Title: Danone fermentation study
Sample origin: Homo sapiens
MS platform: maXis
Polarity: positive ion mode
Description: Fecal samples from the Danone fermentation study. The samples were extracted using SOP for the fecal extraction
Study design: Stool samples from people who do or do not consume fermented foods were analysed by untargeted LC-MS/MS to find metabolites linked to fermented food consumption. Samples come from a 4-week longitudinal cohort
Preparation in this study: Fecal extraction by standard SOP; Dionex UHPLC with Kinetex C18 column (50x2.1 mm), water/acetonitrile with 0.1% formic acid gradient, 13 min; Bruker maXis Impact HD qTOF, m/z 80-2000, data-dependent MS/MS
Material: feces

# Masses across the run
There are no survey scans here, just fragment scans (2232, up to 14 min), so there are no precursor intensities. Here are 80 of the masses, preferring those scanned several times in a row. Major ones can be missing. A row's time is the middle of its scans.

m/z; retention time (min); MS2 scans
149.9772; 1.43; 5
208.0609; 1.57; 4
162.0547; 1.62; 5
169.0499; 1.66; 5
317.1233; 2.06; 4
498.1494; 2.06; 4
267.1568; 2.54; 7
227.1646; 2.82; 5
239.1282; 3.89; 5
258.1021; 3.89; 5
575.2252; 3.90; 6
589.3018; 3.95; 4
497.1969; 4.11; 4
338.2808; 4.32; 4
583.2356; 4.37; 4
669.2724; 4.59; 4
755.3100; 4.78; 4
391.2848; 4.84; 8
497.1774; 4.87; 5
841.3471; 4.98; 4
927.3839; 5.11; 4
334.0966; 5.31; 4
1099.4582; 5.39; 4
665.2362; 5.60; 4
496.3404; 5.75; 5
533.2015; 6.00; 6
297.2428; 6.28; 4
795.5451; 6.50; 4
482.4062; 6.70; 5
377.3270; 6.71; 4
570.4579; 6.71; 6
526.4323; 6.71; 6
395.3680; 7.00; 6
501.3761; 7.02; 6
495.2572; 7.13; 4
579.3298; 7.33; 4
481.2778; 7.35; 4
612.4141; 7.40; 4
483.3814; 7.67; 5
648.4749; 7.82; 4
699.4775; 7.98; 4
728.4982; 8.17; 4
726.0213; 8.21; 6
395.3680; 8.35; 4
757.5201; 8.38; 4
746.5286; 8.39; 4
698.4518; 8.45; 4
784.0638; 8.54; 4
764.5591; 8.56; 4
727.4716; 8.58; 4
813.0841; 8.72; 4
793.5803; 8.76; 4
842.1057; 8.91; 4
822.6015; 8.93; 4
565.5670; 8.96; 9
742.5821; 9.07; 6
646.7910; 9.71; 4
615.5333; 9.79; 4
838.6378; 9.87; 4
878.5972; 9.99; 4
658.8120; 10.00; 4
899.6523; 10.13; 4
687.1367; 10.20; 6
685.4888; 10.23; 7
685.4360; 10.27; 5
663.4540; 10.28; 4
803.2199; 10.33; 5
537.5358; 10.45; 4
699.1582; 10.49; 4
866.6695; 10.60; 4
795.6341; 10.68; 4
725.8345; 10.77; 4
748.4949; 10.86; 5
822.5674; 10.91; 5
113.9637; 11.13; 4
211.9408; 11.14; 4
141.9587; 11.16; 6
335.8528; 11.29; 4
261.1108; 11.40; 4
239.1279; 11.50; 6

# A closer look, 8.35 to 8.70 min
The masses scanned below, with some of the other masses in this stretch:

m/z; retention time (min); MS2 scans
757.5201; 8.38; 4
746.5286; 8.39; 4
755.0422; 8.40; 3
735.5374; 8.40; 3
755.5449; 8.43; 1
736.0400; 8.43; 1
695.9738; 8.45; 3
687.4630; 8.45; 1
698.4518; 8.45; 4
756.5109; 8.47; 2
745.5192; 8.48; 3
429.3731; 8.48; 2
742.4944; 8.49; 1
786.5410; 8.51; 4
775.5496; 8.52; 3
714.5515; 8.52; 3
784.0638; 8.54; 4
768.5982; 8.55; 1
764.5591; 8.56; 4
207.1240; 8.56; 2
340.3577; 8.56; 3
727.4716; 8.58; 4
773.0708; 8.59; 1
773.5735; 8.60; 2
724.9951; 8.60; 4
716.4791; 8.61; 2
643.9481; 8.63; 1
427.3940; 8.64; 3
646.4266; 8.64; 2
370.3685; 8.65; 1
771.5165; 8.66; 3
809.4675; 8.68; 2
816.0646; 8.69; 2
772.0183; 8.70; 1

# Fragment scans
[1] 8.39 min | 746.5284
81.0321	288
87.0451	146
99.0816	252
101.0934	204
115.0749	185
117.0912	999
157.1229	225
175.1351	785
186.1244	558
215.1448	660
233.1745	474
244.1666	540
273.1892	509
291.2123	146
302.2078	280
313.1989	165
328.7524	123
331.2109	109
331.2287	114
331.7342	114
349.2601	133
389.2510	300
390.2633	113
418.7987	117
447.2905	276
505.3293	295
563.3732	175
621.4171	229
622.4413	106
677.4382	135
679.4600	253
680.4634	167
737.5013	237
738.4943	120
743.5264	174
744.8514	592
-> By mass alone: 157.1229 C9H17O2+, 117.0912 C6H13O2+.

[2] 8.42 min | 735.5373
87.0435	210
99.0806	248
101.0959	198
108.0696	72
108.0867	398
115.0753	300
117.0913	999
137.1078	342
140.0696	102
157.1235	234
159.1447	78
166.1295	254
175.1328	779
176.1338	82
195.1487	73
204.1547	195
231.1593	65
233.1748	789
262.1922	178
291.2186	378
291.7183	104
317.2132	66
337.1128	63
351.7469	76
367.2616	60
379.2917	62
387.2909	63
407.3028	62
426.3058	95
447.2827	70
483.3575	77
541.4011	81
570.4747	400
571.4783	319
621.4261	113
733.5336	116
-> By mass alone: 137.1078 C8H13N2+, 117.0913 C6H13O2+, 115.0753 C6H11O2+, 101.0959 C6H13O+, 99.0806 C6H11O+, 87.0435 C4H7O2+.

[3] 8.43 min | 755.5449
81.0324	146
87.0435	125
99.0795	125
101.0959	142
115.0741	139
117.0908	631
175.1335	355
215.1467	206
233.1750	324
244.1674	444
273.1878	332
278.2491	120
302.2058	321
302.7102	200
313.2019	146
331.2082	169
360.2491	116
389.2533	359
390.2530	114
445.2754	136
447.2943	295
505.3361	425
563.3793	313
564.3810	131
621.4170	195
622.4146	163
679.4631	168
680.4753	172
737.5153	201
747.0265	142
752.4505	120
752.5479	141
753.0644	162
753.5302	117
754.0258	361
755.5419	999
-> By mass alone: 117.0908 C6H13O2+, 101.0959 C6H13O+, 87.0435 C4H7O2+.

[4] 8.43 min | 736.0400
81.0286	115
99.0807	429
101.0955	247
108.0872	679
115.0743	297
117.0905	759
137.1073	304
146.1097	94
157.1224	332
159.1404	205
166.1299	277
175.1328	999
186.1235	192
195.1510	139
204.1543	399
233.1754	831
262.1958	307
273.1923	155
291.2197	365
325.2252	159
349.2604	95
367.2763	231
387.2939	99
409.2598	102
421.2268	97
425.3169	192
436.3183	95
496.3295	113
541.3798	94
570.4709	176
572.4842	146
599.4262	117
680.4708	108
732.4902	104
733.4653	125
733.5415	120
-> By mass alone: 157.1224 C9H17O2+, 137.1073 C8H13N2+, 99.0807 C6H11O+.

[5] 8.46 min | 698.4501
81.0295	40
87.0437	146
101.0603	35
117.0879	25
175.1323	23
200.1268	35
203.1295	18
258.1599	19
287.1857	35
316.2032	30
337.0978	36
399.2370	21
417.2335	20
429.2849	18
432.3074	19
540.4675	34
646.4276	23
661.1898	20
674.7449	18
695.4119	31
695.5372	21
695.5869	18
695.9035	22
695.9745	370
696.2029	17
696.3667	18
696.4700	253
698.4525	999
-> By mass alone: 101.0603 C5H9O2+, 87.0437 C4H7O2+.

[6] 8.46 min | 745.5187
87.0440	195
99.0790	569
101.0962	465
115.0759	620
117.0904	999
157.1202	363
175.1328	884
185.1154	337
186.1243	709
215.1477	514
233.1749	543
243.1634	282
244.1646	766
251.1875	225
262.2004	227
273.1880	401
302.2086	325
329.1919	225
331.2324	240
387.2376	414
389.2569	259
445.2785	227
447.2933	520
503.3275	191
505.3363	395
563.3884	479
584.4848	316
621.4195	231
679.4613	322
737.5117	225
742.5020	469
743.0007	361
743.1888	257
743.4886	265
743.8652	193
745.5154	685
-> By mass alone: 115.0759 C6H11O2+, 101.0962 C6H13O+, 87.0440 C4H7O2+.

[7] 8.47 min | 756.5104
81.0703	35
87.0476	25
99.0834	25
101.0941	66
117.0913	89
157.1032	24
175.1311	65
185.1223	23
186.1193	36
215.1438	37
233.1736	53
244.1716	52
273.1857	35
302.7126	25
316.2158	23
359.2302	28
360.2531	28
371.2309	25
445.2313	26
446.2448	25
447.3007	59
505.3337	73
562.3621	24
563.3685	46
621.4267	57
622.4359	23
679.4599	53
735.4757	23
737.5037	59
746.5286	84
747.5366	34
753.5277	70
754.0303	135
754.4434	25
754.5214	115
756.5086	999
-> By mass alone: 117.0913 C6H13O2+, 81.0703 C6H9+.

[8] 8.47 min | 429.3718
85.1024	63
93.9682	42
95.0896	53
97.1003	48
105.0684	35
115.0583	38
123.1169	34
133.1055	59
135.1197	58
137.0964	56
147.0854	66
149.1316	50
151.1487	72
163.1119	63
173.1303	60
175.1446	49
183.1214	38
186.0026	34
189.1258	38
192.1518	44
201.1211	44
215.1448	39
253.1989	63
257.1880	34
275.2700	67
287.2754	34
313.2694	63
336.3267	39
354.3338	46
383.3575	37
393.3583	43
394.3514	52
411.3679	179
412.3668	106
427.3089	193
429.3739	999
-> The ion is C29H49O2+. A better scan would help confirm this.

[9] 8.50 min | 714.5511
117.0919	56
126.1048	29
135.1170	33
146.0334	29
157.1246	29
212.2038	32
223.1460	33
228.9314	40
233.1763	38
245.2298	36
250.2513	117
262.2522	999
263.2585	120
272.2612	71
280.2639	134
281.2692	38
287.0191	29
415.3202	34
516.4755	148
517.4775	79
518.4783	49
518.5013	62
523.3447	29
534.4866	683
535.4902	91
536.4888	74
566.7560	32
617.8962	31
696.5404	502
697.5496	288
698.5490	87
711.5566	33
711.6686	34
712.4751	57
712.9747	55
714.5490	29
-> A weak lead: HexCer 34:2;O3, C40H75NO9, [M+H]+. Confidence 0.59.
Assigned peaks:
  117.0919 C6H13O2+
  262.2522 C18H32N+
  280.2639 C18H34NO+
  517.4775 C38H61+
  534.4866 C34H64NO3+ (loss of C6H12O6)
  696.5404 C40H74NO8+ (loss of H2O)
  697.5496 C40H75NO8+•
  714.5490 C40H76NO9+ (precursor)

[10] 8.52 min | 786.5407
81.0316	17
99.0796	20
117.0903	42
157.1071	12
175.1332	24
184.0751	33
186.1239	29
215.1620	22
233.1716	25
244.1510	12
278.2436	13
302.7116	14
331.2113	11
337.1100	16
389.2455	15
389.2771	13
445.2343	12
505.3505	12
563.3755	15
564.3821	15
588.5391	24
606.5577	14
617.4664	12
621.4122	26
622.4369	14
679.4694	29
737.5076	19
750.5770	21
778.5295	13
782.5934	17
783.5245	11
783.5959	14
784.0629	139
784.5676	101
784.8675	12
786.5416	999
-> Tentative composition C46H77NO7P+. A better scan would help confirm this.

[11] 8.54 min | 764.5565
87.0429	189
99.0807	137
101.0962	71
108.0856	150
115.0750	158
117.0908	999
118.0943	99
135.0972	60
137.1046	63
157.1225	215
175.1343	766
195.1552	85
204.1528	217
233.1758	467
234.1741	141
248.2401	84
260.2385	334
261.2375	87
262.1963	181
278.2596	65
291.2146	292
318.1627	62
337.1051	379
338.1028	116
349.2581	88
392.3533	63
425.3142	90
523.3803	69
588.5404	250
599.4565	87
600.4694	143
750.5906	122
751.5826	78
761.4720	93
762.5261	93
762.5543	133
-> A weak lead: PC 36:4, C44H80NO8P, [M+H-H2O]+. A better scan would help confirm this. Confidence 0.67.
Assigned peaks:
  99.0807 C6H11O+
  101.0962 C6H13O+
  115.0750 C6H11O2+
  117.0908 C6H13O2+
  157.1225 C9H17O2+
  233.1758 C12H25O4+
  260.2385 C18H30N+
  392.3533 C25H46NO2+

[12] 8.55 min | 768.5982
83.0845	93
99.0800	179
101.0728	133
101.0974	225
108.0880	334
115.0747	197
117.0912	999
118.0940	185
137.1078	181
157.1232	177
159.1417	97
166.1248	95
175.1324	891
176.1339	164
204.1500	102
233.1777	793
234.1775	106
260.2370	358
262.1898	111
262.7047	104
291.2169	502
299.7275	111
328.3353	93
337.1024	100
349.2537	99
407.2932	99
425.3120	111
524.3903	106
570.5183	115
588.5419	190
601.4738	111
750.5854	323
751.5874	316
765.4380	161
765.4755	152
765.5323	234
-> A weak lead: HexCer 38:3;O3, C44H81NO9, [M+H]+. A better scan would help confirm this. Confidence 0.64.
Assigned peaks:
  99.0800 C6H11O+
  115.0747 C6H11O2+
  117.0912 C6H13O2+
  157.1232 C9H17O2+
  175.1324 C9H19O3+
  233.1777 C15H23NO+•
  260.2370 C18H30N+
  291.2169 C15H31O5+
  349.2537 C25H33O+
  407.2932 C28H39O2+
  425.3120 C21H45O8+
  570.5183 C42H66+•
  750.5854 C44H80NO8+ (loss of H2O)

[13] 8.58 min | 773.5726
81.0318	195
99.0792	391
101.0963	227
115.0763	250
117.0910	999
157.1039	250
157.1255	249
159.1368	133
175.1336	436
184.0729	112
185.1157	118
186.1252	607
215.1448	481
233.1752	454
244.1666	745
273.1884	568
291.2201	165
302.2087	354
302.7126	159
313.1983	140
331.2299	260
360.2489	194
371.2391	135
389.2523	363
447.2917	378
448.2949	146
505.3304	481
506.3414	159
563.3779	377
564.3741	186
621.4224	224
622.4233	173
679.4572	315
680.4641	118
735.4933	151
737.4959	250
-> By mass alone: 117.0910 C6H13O2+, 101.0963 C6H13O+.

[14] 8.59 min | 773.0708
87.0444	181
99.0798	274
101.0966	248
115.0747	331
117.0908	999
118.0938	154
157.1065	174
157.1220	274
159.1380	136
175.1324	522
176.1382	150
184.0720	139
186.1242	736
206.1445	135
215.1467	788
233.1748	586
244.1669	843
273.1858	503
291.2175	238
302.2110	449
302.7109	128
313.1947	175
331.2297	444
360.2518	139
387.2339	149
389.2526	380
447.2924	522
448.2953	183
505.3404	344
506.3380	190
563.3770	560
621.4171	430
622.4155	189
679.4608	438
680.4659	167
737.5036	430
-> By mass alone: 159.1380 C9H19O2+, 117.0908 C6H13O2+, 101.0966 C6H13O+, 87.0444 C4H7O2+.

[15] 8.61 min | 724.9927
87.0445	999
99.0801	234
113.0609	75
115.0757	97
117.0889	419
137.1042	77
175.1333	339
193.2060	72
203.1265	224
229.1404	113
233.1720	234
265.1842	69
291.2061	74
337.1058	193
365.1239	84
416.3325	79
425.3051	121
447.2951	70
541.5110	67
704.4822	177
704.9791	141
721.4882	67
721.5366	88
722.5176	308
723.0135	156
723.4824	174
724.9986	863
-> By mass alone: 115.0757 C6H11O2+, 87.0445 C4H7O2+.

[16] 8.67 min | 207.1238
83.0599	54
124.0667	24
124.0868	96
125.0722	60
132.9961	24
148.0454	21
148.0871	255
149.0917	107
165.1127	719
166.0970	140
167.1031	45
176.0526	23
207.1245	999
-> Likely formula C10H14N4O ([M+H]+, ion C10H15N4O+). A better scan would help confirm this. Confidence 0.84.
Assigned peaks:
  83.0599 C4H7N2+ (loss of C6H8N2O)
  124.0868 C6H10N3+ (loss of C4H5NO)
  148.0871 C8H10N3+ (loss of C2H5NO)
  165.1127 C8H13N4+ (loss of C2H2O)
  166.0970 C8H12N3O+ (loss of C2H3N)
  207.1245 C10H15N4O+ (precursor)

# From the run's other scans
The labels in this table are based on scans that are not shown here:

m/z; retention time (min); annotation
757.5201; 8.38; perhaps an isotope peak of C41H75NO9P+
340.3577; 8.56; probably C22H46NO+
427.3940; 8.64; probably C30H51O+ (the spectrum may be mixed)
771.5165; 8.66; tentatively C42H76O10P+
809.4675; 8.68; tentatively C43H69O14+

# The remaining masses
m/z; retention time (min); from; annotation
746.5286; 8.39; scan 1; no label
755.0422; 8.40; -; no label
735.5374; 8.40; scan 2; no label
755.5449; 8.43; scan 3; no label
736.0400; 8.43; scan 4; no label
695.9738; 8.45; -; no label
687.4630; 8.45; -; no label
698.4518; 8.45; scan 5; no label
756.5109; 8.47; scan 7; no label
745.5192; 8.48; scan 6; no label
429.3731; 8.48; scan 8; probably C29H49O2+
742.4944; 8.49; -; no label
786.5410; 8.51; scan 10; tentatively C46H77NO7P+
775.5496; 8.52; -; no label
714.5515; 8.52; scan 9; tentatively HexCer 34:2;O3, C40H75NO9 [M+H]+
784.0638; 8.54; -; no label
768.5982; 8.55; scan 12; tentatively HexCer 38:3;O3, C44H81NO9 [M+H]+
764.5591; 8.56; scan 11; tentatively PC 36:4, C44H80NO8P [M+H-H2O]+
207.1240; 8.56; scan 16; probably C10H14N4O [M+H]+
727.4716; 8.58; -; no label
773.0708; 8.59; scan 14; no label
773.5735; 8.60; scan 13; no label
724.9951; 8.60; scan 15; no label
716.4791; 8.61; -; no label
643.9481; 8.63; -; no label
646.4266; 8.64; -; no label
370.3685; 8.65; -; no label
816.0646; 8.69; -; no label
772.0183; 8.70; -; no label